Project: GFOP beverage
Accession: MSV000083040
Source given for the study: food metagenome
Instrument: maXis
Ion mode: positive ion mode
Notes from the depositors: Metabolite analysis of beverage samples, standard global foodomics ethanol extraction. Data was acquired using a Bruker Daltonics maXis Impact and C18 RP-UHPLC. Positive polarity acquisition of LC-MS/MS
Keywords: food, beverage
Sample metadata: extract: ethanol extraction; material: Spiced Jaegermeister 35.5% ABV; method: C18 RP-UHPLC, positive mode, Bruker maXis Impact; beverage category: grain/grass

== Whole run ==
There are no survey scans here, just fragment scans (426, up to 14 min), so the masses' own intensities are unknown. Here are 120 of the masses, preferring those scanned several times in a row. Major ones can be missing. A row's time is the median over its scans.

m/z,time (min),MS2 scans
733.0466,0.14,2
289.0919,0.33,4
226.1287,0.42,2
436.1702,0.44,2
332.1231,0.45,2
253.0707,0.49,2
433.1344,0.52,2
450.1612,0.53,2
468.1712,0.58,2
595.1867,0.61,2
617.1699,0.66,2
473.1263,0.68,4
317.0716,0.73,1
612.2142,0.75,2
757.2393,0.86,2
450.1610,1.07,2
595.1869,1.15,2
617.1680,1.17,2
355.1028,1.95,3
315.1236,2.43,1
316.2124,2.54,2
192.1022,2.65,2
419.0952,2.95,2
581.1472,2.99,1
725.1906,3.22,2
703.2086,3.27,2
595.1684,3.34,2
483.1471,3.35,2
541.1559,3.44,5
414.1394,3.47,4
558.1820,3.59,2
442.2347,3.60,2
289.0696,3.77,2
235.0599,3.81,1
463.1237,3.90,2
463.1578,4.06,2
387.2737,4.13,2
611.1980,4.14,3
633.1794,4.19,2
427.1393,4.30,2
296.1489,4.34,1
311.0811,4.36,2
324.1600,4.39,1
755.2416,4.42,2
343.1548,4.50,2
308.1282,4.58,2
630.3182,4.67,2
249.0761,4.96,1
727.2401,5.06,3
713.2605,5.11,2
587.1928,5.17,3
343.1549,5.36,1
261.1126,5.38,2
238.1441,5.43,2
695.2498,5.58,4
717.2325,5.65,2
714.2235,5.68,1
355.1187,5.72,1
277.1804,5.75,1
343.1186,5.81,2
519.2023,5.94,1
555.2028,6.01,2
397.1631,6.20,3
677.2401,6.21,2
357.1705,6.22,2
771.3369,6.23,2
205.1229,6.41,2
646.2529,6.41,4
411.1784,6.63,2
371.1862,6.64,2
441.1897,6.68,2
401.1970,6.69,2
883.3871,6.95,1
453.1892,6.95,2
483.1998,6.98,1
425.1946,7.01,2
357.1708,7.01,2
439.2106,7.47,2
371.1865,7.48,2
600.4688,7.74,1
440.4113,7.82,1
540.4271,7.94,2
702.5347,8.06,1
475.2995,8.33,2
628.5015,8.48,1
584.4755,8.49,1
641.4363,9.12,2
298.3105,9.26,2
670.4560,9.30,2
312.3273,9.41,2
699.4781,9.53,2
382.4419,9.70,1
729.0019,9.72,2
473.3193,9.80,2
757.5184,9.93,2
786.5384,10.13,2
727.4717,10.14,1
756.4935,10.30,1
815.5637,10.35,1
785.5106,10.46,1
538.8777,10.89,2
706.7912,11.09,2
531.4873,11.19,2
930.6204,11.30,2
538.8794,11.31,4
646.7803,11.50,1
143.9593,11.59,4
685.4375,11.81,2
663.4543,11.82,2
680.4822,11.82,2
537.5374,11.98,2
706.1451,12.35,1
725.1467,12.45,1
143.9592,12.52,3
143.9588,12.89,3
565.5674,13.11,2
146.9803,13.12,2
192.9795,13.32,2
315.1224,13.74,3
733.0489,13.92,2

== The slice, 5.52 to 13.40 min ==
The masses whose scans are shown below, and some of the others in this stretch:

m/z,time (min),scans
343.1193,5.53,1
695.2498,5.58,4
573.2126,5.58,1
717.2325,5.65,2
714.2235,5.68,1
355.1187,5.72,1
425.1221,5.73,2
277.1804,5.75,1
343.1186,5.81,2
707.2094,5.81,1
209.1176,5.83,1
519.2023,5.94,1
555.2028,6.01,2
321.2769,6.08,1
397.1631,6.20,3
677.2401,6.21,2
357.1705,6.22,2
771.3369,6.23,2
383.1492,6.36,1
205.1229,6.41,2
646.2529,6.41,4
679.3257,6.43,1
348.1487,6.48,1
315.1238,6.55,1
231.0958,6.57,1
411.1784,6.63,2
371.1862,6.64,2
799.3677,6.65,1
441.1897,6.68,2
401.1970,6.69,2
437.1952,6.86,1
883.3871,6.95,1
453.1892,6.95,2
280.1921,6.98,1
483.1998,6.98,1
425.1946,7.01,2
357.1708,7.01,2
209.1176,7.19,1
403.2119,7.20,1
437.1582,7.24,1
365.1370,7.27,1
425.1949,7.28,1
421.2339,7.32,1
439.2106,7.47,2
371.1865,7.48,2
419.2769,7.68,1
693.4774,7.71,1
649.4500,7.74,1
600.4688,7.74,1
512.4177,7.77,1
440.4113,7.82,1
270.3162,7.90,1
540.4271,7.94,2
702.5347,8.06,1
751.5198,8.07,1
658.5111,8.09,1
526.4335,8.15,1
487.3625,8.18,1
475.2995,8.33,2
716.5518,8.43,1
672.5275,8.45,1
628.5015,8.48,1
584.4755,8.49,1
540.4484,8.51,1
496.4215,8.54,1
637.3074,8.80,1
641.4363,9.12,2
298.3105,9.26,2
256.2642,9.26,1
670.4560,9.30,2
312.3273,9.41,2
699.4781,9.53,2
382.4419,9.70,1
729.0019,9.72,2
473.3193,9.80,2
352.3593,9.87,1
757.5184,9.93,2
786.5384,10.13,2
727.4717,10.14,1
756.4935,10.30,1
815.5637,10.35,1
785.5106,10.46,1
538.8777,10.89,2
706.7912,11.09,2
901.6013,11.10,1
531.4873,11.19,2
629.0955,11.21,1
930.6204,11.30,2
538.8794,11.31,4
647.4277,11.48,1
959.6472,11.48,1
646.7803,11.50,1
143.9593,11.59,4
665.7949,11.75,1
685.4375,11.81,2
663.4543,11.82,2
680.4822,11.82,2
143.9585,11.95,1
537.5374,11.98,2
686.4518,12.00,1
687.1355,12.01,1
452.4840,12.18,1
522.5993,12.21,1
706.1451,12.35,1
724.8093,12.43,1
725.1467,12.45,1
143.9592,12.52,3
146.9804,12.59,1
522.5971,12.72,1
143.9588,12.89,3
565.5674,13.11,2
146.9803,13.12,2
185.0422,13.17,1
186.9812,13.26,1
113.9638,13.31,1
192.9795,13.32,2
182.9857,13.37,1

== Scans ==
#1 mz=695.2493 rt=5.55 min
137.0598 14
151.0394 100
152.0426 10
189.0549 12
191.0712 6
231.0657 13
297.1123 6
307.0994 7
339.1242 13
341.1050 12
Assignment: Composition C40H39O11+; not identified further. This scan alone may not settle the call.
Fragment ions: 137.0598: C8H9O2+; 151.0394: C8H7O3+; 189.0549: C11H9O3+; 191.0712: C11H11O3+; 231.0657: C13H11O4+; 297.1123: C18H17O4+; 339.1242: C20H19O5+

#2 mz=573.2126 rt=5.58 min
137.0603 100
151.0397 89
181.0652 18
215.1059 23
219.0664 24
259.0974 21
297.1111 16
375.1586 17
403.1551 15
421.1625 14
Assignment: Ion formula probably C33H33O9+.
Fragment ions: 137.0603: C8H9O2+; 151.0397: C8H7O3+; 181.0652: C13H9O+; 215.1059: C14H15O2+; 219.0664: C12H11O4+; 259.0974: C15H15O4+; 297.1111: C18H17O4+; 375.1586: C24H23O4+ (C9H10O5 lost); 403.1551: C25H23O5+ (C8H10O4 lost); 421.1625: C25H25O6+ (C8H8O3 lost)

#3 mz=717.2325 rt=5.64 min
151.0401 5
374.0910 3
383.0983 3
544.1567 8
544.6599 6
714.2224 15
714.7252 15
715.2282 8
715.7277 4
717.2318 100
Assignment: Composition C40H38NaO11+; not identified further. This ion alone may not settle the call.

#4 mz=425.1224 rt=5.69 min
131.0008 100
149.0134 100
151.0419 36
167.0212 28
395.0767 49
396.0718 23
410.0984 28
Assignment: Composition C21H22NaO8+; not identified further. This scan alone may not settle the call. Much of the strong signal is not assigned to this ion.

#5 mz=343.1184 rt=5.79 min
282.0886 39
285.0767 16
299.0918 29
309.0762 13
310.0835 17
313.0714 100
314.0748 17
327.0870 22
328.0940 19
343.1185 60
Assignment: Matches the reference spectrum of Scutellarein tetramethyl ether. Formula C19H18O6, ion [M+H]+, structure COc1ccc(-c2cc(=O)c3c(OC)c(OC)c(OC)cc3o2)cc1.
Fragment ions: 282.0886: C17H14O4+•; 285.0767: C16H13O5+ (C3H6O lost); 299.0918: C17H15O5+ (C2H4O lost); 309.0762: C18H13O5+; 310.0835: C18H14O5+•; 313.0714: C17H13O6+ (C2H6 lost); 327.0870: C18H15O6+ (CH4 lost); 328.0940: C18H16O6+•; 343.1185: C19H19O6+ (precursor)

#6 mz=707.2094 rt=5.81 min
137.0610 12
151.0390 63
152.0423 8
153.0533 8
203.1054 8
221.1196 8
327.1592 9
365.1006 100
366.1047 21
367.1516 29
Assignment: Elutes with scan 5, and the two masses fit one molecule, C19H18O6, as [M+H]+ there and [2M+Na]+ here. Likely Scutellarein tetramethyl ether, COc1ccc(-c2cc(=O)c3c(OC)c(OC)c(OC)cc3o2)cc1 or a close isomer (C19H18O6, [2M+Na]+). This ion alone may not settle the call.
Fragment ions: 151.0390: C8H7O3+; 153.0533: C6H10NaO3+; 203.1054: C11H16NaO2+; 327.1592: C20H23O4+; 367.1516: C20H24NaO5+

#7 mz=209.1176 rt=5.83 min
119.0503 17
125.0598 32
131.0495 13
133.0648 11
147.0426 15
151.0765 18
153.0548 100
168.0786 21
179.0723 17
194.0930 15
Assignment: Composition C12H17O3+; not identified further. Class: Phenol ethers.
Fragment ions: 125.0598: C7H9O2+ (C5H8O lost); 131.0495: C9H7O+; 133.0648: C9H9O+ (C3H8O2 lost); 153.0548: C8H9O3+ (C4H8 lost); 168.0786: C9H12O3+•; 194.0930: C11H14O3+•

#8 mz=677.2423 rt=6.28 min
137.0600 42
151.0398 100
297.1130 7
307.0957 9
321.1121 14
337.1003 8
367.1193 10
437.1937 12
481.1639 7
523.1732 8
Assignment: Tentative formulas, best first: C28H41N2O17+ 0.17.

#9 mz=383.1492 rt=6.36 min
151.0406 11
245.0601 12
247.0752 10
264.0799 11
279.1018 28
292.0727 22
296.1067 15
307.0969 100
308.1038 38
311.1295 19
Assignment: Ion formula probably C22H23O6+.
Fragment ions: 247.0752: C17H11O2+ (C5H12O4 lost); 264.0799: C17H12O3+•; 279.1018: C18H15O3+ (C4H8O3 lost); 292.0727: C18H12O4+•; 307.0969: C19H15O4+ (C3H8O2 lost); 308.1038: C19H16O4+•; 311.1295: C19H19O4+ (C3H4O2 lost)

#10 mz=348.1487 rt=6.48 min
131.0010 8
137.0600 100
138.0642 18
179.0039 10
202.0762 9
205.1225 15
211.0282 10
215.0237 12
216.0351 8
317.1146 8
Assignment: Probably not a sample metabolite as such: calcium adduct ion, CaC17H26NO4+.

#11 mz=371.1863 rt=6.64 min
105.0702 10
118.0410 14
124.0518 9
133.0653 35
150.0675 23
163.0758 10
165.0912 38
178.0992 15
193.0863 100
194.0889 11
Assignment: [M+H-H2O]+ of C22H28O6; a weak lead is C=CCc1cc(OC)c(OC(C)C(O)c2ccc(OC)c(OC)c2)c(OC)c1 or something close to it.
Fragment ions: 105.0702: C8H9+; 118.0410: C8H6O+•; 133.0653: C9H9O+; 150.0675: C9H10O2+•; 163.0758: C10H11O2+; 165.0912: C10H13O2+; 178.0992: C11H14O2+•; 193.0863: C11H13O3+ (C11H14O2 lost)
Possible structures for C22H28O6 [M+H-H2O]+ (probability): C=CCc1cc(OC)c(OC(C)C(O)c2ccc(OC)c(OC)c2)c(OC)c1: 34%; C=CCc1cc(OC)c(OC(C)C(OC)c2ccc(O)c(OC)c2)c(OC)c1: 11%; something else: 55%

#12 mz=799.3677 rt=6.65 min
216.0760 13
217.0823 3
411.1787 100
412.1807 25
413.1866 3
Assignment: Elutes with scan 11, and the two masses fit one molecule, C22H28O6, as [M+H-H2O]+ there and [2M+Na]+ here. The ion is then C44H56NaO12+.
Fragment ions: 216.0760: C11H13NaO3+•

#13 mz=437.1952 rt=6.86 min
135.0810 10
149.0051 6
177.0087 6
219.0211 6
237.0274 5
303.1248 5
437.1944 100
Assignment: [M+Na]+ of C24H30O6; a weak lead is Dimethyldibenzylidene sorbitol, Cc1ccc(C2OC3COC(c4ccc(C)c(C)c4)OC3C(C(O)CO)O2)cc1C or something close to it.
Fragment ions: 135.0810: C9H11O+; 303.1248: C17H19O5+ (C7H11NaO lost); 437.1944: C24H30NaO6+ (precursor)
Possible structures for C24H30O6 [M+Na]+ (probability): Dimethyldibenzylidene sorbitol, Cc1ccc(C2OC3COC(c4ccc(C)c(C)c4)OC3C(C(O)CO)O2)cc1C: 50%; CCc1ccc(C2OC3COC(c4ccc(CC)cc4)OC3C(C(O)CO)O2)cc1: 4%; something else: 46%

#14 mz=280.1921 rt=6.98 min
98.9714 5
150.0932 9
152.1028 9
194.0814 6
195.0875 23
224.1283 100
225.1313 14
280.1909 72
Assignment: Neutral losses: C4H8 to 224.1283. Tentative formulas, best first: C16H26NO3+ 0.17.

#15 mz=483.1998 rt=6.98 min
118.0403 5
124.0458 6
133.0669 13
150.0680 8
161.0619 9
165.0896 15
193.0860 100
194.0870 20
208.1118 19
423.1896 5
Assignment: Ion formula probably C25H32NaO8+. The call may need more than this one scan.
Fragment ions: 165.0896: C8H14NaO2+; 193.0860: C11H13O3+
Possible structures for C25H32O8 [M+Na]+ (probability): C=CCc1cc(OC)c(OC(C)C(OC(C)=O)c2cc(OC)c(OC)c(OC)c2)c(OC)c1: 36%; something else: 64%

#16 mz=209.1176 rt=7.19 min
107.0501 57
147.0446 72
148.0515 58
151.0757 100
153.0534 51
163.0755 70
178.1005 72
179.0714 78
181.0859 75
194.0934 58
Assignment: C12H17O3+; most likely C12H16O3 as [M+H]+. No structure assigned.
Fragment ions: 107.0501: C7H7O+ (C5H10O2 lost); 147.0446: C9H7O2+; 148.0515: C9H8O2+•; 151.0757: C9H11O2+ (C3H6O lost); 163.0755: C10H11O2+ (C2H6O lost); 179.0714: C10H11O3+ (C2H6 lost); 181.0859: C10H13O3+ (C2H4 lost); 194.0934: C11H14O3+•
Possible structures for C12H16O3 [M+H]+ (probability): Isoelemicin, CC=Cc1cc(OC)c(OC)c(OC)c1: 42%; alpha-Asarone, CC=Cc1cc(OC)c(OC)cc1OC: 17%; something else: 41%

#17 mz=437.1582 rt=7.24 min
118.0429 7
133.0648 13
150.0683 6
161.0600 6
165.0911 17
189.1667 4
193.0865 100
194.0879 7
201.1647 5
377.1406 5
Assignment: [M+Na]+ of C23H26O7, probably C=CCc1cc(OC)c(OC(C)C(OC(C)=O)c2ccc3c(c2)OCO3)c(OC)c1.
Fragment ions: 133.0648: C9H9O+; 161.0600: C10H9O2+; 165.0911: C10H13O2+; 193.0865: C11H13O3+ (piece *Oc1c(OC)cc(CC=C)cc1OC); 201.1647: C15H21+; 377.1406: C23H21O5+
Possible structures for C23H26O7 [M+Na]+ (probability): C=CCc1cc(OC)c(OC(C)C(OC(C)=O)c2ccc3c(c2)OCO3)c(OC)c1: 70%; something else: 30%

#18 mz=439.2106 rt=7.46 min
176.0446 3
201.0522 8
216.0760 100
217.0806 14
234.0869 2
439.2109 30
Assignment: [M+Na]+ of C24H32O6; a weak lead is C=CCc1cc(OC)c(OC(C)C(OC(C)C)c2ccc(O)c(OC)c2)c(OC)c1 or something close to it.
Fragment ions: 201.0522: C10H10NaO3+; 216.0760: C11H13NaO3+•; 439.2109: C24H32NaO6+ (precursor)
Possible structures for C24H32O6 [M+Na]+ (probability): C=CCc1cc(OC)c(OC(C)C(OC(C)C)c2ccc(O)c(OC)c2)c(OC)c1: 31%; C=CCc1cc(OC)c(OC(C)C(OCC)c2ccc(OC)c(OC)c2)c(OC)c1 (in silico): 7%; something else: 62%

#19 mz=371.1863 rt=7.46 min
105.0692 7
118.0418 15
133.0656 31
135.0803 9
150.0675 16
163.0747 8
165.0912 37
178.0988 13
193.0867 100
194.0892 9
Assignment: [M+H-H2O]+ of C22H28O6; a weak lead is C=CCc1cc(OC)c(OC(C)C(O)c2ccc(OC)c(OC)c2)c(OC)c1 or something close to it.
Fragment ions: 105.0692: C8H9+; 118.0418: C8H6O+•; 133.0656: C9H9O+; 135.0803: C9H11O+; 150.0675: C9H10O2+•; 163.0747: C10H11O2+; 165.0912: C10H13O2+; 178.0988: C11H14O2+•; 193.0867: C11H13O3+ (C11H14O2 lost)
Possible structures for C22H28O6 [M+H-H2O]+ (probability): C=CCc1cc(OC)c(OC(C)C(O)c2ccc(OC)c(OC)c2)c(OC)c1: 34%; C=CCc1cc(OC)c(OC(C)C(OC)c2ccc(O)c(OC)c2)c(OC)c1: 11%; something else: 55%

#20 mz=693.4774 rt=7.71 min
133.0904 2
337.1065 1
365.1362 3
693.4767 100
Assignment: Ion formula probably C34H70NaO12+. This ion alone may not settle the call.

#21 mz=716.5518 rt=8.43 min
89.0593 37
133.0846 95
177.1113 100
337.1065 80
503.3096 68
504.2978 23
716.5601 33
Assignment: C36H78NO12+; most likely C36H74O12 as [M+NH4]+. No structure assigned.
Fragment ions: 89.0593: C4H9O2+; 177.1113: C8H17O4+; 503.3096: C22H47O12+; 716.5601: C36H78NO12+ (precursor)
Possible structures for C36H74O12 [M+NH4]+ (probability): CCCCCCCCCCCCCCOCCOCCOCCOCCOCCOCCOCCOCCOCCOCCOCCO: 42%; something else: 58%

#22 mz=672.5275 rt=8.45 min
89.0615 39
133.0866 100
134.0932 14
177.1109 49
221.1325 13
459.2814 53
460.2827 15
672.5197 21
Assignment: C34H74NO11+; most likely C34H70O11 as [M+NH4]+. No structure assigned. This scan alone may not settle the call.
Fragment ions: 133.0866: C6H13O3+; 221.1325: C17H17+; 459.2814: C20H43O11+; 672.5197: C34H74NO11+ (precursor)
Possible structures for C34H70O11 [M+NH4]+ (probability): CCCCCCCCCCCCCCOCCOCCOCCOCCOCCOCCOCCOCCOCCOCCO: 35%; something else: 65%

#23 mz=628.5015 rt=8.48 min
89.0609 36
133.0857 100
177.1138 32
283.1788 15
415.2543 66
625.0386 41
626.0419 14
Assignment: C32H70NO10+; most likely C32H66O10 as [M+NH4]+. No structure assigned.
Fragment ions: 133.0857: C6H13O3+; 283.1788: C15H25NO4+•; 415.2543: C18H39O10+
Possible structures for C32H66O10 [M+NH4]+ (probability): CCCCCCCCCCCCCCOCCOCCOCCOCCOCCOCCOCCOCCOCCO: 28%; CCCCCCCCCCCCC(C)OCCOCCOCCOCCOCCOCCOCCOCCOCCO (in silico): 7%; something else: 65%

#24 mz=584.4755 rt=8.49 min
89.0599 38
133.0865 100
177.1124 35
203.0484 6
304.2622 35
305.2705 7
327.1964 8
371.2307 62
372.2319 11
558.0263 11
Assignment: Ion formula probably C30H66NO9+.
Fragment ions: 89.0599: C4H9O2+; 133.0865: C6H13O3+; 177.1124: C8H17O4+; 304.2622: C20H34NO+; 305.2705: C17H37O4+

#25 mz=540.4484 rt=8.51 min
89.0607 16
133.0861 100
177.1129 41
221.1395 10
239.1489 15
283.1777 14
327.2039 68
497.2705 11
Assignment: C28H62NO8+; most likely C28H58O8 as [M+NH4]+. No structure assigned. Class: Organooxygen compounds.
Fragment ions: 239.1489: C10H23O6+
Possible structures for C28H58O8 [M+NH4]+ (probability): CCCCCCCCCCCCCCOCCOCCOCCOCCOCCOCCOCCO: 51%; CCCCCCCCCCCCC(C)OCCOCCOCCOCCOCCOCCOCCO (in silico): 3%; something else: 46%

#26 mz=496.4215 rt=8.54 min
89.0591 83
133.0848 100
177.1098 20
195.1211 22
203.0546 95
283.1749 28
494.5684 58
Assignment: Ion formula probably C26H58NO7+.

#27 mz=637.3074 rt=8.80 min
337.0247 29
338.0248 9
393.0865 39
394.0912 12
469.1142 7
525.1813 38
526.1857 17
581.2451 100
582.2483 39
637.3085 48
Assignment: Ion formula probably C33H51O8P2+.
Fragment ions: 393.0865: C15H23O8P2+; 525.1813: C25H35O8P2+ (C8H16 lost); 581.2451: C29H43O8P2+ (C4H8 lost); 637.3085: C33H51O8P2+ (precursor)
Possible structures for C33H50O8P2 [M+H]+ (probability): CC(C)(C)c1ccc(OP2(=O)OCC3(CO2)COP(=O)(Oc2ccc(C(C)(C)C)cc2C(C)(C)C)OC3)c(C(C)(C)C)c1: 47%; something else: 53%

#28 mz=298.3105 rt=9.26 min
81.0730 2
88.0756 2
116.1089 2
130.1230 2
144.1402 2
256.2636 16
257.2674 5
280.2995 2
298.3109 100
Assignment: C19H40NO+; most likely C19H39NO as [M+H]+. No structure assigned. Class: Fatty Acyls.
Fragment ions: 88.0756: C4H10NO+; 130.1230: C7H16NO+ (C12H24 lost); 256.2636: C16H34NO+ (C3H6 lost); 280.2995: C19H38N+ (H2O lost); 298.3109: C19H40NO+ (precursor)
Possible structures for C19H39NO [M+H]+ (probability): Hexadecanoic acid propylamide, CCCCCCCCCCCCCCCC(=O)NCCC: 15%; Palmitoylisopropylamide, CCCCCCCCCCCCCCCC(=O)NC(C)C: 9%; something else: 76%

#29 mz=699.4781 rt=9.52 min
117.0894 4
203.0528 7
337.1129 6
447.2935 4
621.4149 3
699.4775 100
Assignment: Ion formula probably C39H70O8P+. What was isolated is the M+2 isotope of that ion.

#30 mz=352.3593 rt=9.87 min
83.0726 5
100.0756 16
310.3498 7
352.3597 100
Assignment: Ion formula probably C23H46NO+.
Fragment ions: 100.0756: C5H10NO+; 352.3597: C23H46NO+ (precursor)

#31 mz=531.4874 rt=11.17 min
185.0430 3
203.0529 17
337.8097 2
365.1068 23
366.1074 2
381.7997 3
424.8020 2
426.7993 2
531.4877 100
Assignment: Composition C32H64N2NaO2+; not identified further. This ion alone may not settle the call.

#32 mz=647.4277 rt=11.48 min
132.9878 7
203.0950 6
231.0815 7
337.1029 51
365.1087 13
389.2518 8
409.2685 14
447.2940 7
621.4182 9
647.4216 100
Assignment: Tentative formulas, best first: C36H59N2O8+ 0.13.

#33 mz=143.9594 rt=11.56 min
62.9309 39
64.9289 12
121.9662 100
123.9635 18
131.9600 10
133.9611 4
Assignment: Reads as inorganic or metal-containing ion.

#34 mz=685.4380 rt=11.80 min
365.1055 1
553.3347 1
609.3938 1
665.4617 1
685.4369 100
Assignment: Ion formula probably C42H63NaO4P+. This ion alone may not settle the call.

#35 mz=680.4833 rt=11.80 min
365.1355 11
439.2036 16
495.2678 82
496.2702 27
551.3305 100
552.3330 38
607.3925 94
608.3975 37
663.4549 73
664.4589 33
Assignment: [M+NH4]+ of C42H63O4P, probably Tris(2,4-di-tert-butylphenyl)phosphate, CC(C)(C)c1ccc(OP(=O)(Oc2ccc(C(C)(C)C)cc2C(C)(C)C)Oc2ccc(C(C)(C)C)cc2C(C)(C)C)c(C(C)(C)C)c1.
Fragment ions: 439.2036: C26H32O4P+; 495.2678: C30H40O4P+ (C12H27N lost); 551.3305: C34H48O4P+ (C8H19N lost); 607.3925: C38H56O4P+ (C4H11N lost); 663.4549: C42H64O4P+ (NH3 lost)
Possible structures for C42H63O4P [M+NH4]+ (probability): Tris(2,4-di-tert-butylphenyl)phosphate, CC(C)(C)c1ccc(OP(=O)(Oc2ccc(C(C)(C)C)cc2C(C)(C)C)Oc2ccc(C(C)(C)C)cc2C(C)(C)C)c(C(C)(C)C)c1: 80%; something else: 20%

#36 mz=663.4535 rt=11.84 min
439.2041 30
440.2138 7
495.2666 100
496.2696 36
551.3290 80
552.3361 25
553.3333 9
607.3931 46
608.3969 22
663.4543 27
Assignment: Comes out with scan 35, and the two masses fit one molecule, C42H63O4P, as [M+NH4]+ there and [M+H]+ here. Neutral formula C42H63O4P ([M+H]+); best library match Tris(2,4-di-tert-butylphenyl)phosphate, SMILES CC(C)(C)c1ccc(OP(=O)(Oc2ccc(C(C)(C)C)cc2C(C)(C)C)Oc2ccc(C(C)(C)C)cc2C(C)(C)C)c(C(C)(C)C)c1. Regioisomers cannot be ruled out by MS2.
Fragment ions: 439.2041: C26H32O4P+; 495.2666: C30H40O4P+ (C12H24 lost); 551.3290: C34H48O4P+ (C8H16 lost); 552.3361: C34H49O4P+•; 607.3931: C38H56O4P+ (C4H8 lost); 663.4543: C42H64O4P+ (precursor)

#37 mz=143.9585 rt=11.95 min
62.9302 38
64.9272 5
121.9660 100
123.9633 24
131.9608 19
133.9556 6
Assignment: Reads as inorganic or metal-containing ion.

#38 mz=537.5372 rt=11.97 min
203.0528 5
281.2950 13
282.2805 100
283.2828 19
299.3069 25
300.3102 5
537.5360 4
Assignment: [M+H]+ of C34H68N2O2; a weak lead is N-[2-(hexadecanoylamino)ethyl]hexadecanamide, CCCCCCCCCCCCCCCC(=O)NCCNC(=O)CCCCCCCCCCCCCCC or something close to it.
Fragment ions: 281.2950: C18H37N2+; 282.2805: C18H36NO+; 299.3069: C18H39N2O+; 537.5360: C34H69N2O2+ (precursor)

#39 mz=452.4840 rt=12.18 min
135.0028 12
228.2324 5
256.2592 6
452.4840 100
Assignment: Ion formula probably C30H62NO+.

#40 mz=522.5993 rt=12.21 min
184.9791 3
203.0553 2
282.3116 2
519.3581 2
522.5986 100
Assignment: Ion formula probably C36H76N+.

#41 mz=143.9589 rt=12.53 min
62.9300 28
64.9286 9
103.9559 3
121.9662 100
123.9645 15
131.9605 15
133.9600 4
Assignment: Reads as inorganic or metal-containing ion.

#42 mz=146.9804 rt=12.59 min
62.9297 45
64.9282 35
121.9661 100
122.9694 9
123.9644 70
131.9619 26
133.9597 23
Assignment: Reads as inorganic or metal-containing ion.

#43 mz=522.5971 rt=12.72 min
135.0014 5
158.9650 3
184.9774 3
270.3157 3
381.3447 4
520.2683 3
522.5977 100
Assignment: Ion formula probably C36H76N+.

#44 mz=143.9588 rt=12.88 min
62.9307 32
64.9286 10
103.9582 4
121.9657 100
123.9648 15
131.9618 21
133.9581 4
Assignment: Reads as inorganic or metal-containing ion.

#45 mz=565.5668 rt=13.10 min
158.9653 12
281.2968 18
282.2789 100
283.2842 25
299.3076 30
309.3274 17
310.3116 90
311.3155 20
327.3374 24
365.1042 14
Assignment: [M+H]+ of C36H72N2O2; a weak lead is N-[2-(hexadecanoylamino)ethyl]octadecanamide, CCCCCCCCCCCCCCCCCC(=O)NCCNC(=O)CCCCCCCCCCCCCCC or something close to it.
Fragment ions: 281.2968: C18H37N2+; 282.2789: C18H36NO+; 299.3076: C18H39N2O+; 309.3274: C20H41N2+; 310.3116: C20H40NO+; 327.3374: C20H43N2O+
Possible structures for C36H72N2O2 [M+H]+ (probability): N-[2-(hexadecanoylamino)ethyl]octadecanamide, CCCCCCCCCCCCCCCCCC(=O)NCCNC(=O)CCCCCCCCCCCCCCC: 45%; something else: 55%

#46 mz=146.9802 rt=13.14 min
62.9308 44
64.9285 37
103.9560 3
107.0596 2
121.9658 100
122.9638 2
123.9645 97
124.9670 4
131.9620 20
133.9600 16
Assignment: Reads as inorganic or metal-containing ion.

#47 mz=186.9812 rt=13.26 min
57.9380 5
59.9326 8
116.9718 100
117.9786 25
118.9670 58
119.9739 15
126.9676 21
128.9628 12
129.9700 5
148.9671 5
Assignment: Reads as inorganic or metal-containing ion.

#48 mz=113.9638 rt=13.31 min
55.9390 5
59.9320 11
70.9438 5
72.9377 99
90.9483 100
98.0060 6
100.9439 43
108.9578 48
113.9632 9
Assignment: Reads as inorganic or metal-containing ion.

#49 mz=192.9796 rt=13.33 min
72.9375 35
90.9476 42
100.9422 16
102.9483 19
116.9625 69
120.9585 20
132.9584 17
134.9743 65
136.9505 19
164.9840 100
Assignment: Reads as inorganic or metal-containing ion.

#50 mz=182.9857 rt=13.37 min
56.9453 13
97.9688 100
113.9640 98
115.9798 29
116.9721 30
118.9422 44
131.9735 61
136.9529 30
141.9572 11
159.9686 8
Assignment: Reads as inorganic or metal-containing ion.

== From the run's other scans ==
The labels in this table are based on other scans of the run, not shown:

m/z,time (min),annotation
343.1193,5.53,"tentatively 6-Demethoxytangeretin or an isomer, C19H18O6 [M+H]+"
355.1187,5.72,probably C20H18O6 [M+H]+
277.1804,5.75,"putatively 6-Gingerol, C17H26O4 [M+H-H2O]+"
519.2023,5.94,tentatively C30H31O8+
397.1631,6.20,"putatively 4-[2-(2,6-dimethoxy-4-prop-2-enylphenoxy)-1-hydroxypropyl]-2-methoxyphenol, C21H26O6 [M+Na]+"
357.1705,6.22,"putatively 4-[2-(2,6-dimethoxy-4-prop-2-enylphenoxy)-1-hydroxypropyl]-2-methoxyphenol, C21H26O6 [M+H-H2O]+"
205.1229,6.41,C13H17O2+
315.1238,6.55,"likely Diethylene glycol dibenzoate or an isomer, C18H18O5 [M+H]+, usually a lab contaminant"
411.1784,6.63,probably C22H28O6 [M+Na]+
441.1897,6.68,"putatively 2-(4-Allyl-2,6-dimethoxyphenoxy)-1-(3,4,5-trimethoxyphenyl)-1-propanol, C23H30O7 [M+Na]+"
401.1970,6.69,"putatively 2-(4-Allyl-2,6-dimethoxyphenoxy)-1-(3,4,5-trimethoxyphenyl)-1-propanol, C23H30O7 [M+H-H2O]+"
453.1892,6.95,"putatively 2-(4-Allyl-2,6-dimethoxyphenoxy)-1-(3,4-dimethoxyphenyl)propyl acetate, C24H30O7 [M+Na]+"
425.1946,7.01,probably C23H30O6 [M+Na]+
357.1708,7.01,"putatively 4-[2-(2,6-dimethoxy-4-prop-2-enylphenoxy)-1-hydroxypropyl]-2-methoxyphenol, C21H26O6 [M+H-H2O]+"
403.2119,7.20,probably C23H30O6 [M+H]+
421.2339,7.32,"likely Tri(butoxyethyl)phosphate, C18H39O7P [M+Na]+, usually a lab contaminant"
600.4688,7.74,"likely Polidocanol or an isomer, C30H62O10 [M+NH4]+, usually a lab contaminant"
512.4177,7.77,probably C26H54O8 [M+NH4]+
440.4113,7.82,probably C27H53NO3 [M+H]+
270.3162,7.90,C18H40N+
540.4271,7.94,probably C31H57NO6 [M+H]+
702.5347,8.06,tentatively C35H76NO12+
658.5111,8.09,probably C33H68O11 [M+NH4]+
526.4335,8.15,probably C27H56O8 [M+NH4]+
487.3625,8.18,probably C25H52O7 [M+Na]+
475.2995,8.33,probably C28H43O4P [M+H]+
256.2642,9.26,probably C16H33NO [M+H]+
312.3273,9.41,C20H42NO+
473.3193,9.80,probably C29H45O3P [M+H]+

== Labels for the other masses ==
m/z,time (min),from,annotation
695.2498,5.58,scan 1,probably C40H39O11+
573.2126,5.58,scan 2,tentatively C33H33O9+
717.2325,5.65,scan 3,probably C40H38NaO11+
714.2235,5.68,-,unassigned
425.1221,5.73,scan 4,probably C21H22NaO8+ (the spectrum may be mixed)
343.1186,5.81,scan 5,"putatively Scutellarein tetramethyl ether, C19H18O6 [M+H]+"
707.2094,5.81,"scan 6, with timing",probably [2M+Na]+ of the molecule that gives 343.1186 (putatively Scutellarein tetramethyl ether)
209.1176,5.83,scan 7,C12H17O3+
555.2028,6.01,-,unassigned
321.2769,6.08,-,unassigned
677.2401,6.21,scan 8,unassigned
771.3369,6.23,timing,probably [2M+Na]+ of the molecule that gives 397.1631 (C21H26O6)
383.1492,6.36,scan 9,tentatively C22H23O6+
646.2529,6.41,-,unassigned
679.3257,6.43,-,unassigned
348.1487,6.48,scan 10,probably a calcium adduct ion
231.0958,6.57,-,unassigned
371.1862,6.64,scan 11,"tentatively C=CCc1cc(OC)c(OC(C)C(O)c2ccc(OC)c(OC)c2)c(OC)c1 or an isomer, C22H28O6 [M+H-H2O]+"
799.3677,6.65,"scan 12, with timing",probably [2M+Na]+ of the molecule that gives 371.1862 (C22H28O6)
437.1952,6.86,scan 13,"tentatively Dimethyldibenzylidene sorbitol or an isomer, C24H30O6 [M+Na]+"
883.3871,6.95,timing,probably [2M+Na]+ of the molecule that gives 453.1892 (C24H30O7)
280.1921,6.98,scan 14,unassigned
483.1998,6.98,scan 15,tentatively C25H32NaO8+
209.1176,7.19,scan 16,probably C12H16O3 [M+H]+
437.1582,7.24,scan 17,"likely C=CCc1cc(OC)c(OC(C)C(OC(C)=O)c2ccc3c(c2)OCO3)c(OC)c1, C23H26O7 [M+Na]+"
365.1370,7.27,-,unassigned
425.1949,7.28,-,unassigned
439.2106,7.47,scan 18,"tentatively C=CCc1cc(OC)c(OC(C)C(OC(C)C)c2ccc(O)c(OC)c2)c(OC)c1 or an isomer, C24H32O6 [M+Na]+"
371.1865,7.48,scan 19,"tentatively C=CCc1cc(OC)c(OC(C)C(O)c2ccc(OC)c(OC)c2)c(OC)c1 or an isomer, C22H28O6 [M+H-H2O]+"
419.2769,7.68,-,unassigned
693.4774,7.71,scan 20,tentatively C34H70NaO12+
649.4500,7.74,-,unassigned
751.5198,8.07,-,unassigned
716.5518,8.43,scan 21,"probably C36H74O12 [M+NH4]+, in a PEG-type series, so probably a contaminant"
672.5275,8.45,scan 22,"probably C34H70O11 [M+NH4]+, in a PEG-type series, so probably a contaminant"
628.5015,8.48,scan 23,"probably C32H66O10 [M+NH4]+, in a PEG-type series, so probably a contaminant"
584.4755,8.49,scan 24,"tentatively C30H66NO9+, in a PEG-type series, so probably a contaminant"
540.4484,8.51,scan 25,"probably C28H58O8 [M+NH4]+, in a PEG-type series, so probably a contaminant"
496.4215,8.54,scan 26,"tentatively C26H58NO7+, in a PEG-type series, so probably a contaminant"
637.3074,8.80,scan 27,tentatively C33H51O8P2+
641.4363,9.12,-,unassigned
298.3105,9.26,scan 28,probably C19H39NO [M+H]+
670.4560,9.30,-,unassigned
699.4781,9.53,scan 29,perhaps an isotope peak of C39H70O8P+
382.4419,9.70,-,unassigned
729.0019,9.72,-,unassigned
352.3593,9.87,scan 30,tentatively C23H46NO+
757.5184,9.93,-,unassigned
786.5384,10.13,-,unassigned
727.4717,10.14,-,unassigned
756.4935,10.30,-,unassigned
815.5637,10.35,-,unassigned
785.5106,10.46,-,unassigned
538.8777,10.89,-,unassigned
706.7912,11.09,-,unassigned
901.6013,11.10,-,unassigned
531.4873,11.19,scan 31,probably C32H64N2NaO2+
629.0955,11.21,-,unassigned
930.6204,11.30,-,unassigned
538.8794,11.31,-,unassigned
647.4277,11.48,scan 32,unassigned
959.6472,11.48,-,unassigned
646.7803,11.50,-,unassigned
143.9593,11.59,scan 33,probably an inorganic or metal-containing ion
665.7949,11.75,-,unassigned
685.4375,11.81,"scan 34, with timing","probably [M+Na]+ of the molecule that gives 663.4543 (putatively Tris(2,4-di-tert-butylphenyl)phosphate), usually a lab contaminant"
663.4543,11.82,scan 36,"putatively Tris(2,4-di-tert-butylphenyl)phosphate, C42H63O4P [M+H]+, usually a lab contaminant"
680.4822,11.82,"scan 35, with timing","probably [M+NH4]+ of the molecule that gives 663.4543 (putatively Tris(2,4-di-tert-butylphenyl)phosphate), usually a lab contaminant"
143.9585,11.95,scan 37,probably an inorganic or metal-containing ion
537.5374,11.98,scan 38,"tentatively N-[2-(hexadecanoylamino)ethyl]hexadecanamide or an isomer, C34H68N2O2 [M+H]+, usually a lab contaminant"
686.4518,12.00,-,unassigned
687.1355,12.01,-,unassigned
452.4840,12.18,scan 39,tentatively C30H62NO+
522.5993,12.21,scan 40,tentatively C36H76N+
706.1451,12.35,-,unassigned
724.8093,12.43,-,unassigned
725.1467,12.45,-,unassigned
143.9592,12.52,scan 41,probably an inorganic or metal-containing ion
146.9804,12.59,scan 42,probably an inorganic or metal-containing ion
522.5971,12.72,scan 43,tentatively C36H76N+
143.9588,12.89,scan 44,probably an inorganic or metal-containing ion
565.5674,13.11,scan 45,"tentatively N-[2-(hexadecanoylamino)ethyl]octadecanamide or an isomer, C36H72N2O2 [M+H]+, usually a lab contaminant"
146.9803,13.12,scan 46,probably an inorganic or metal-containing ion
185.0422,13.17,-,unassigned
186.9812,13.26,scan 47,probably an inorganic or metal-containing ion
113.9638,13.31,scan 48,probably an inorganic or metal-containing ion
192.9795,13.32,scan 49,probably an inorganic or metal-containing ion
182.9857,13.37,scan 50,probably an inorganic or metal-containing ion

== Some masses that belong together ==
- At 5.81 min, 2 masses probably come from one molecule, putatively Scutellarein tetramethyl ether (C19H18O6): 343.1186 [M+H]+ and 707.2094 [2M+Na]+.
- At 6.20 min, 2 masses probably come from one molecule, putatively 4-[2-(2,6-dimethoxy-4-prop-2-enylphenoxy)-1-hydroxypropyl]-2-methoxyphenol (C21H26O6): 397.1631 [M+Na]+ and 771.3369 [2M+Na]+.
- At 6.64 min, 2 masses probably come from one molecule, tentatively C=CCc1cc(OC)c(OC(C)C(O)c2ccc(OC)c(OC)c2)c(OC)c1 or an isomer (C22H28O6): 371.1862 [M+H-H2O]+ and 799.3677 [2M+Na]+.
- At 6.95 min, 2 masses probably come from one molecule, putatively 2-(4-Allyl-2,6-dimethoxyphenoxy)-1-(3,4-dimethoxyphenyl)propyl acetate (C24H30O7): 453.1892 [M+Na]+ and 883.3871 [2M+Na]+.
- At 11.82 min, 3 masses probably come from one molecule, putatively Tris(2,4-di-tert-butylphenyl)phosphate (C42H63O4P), usually a lab contaminant: 663.4543 [M+H]+, 685.4375 [M+Na]+ and 680.4822 [M+NH4]+.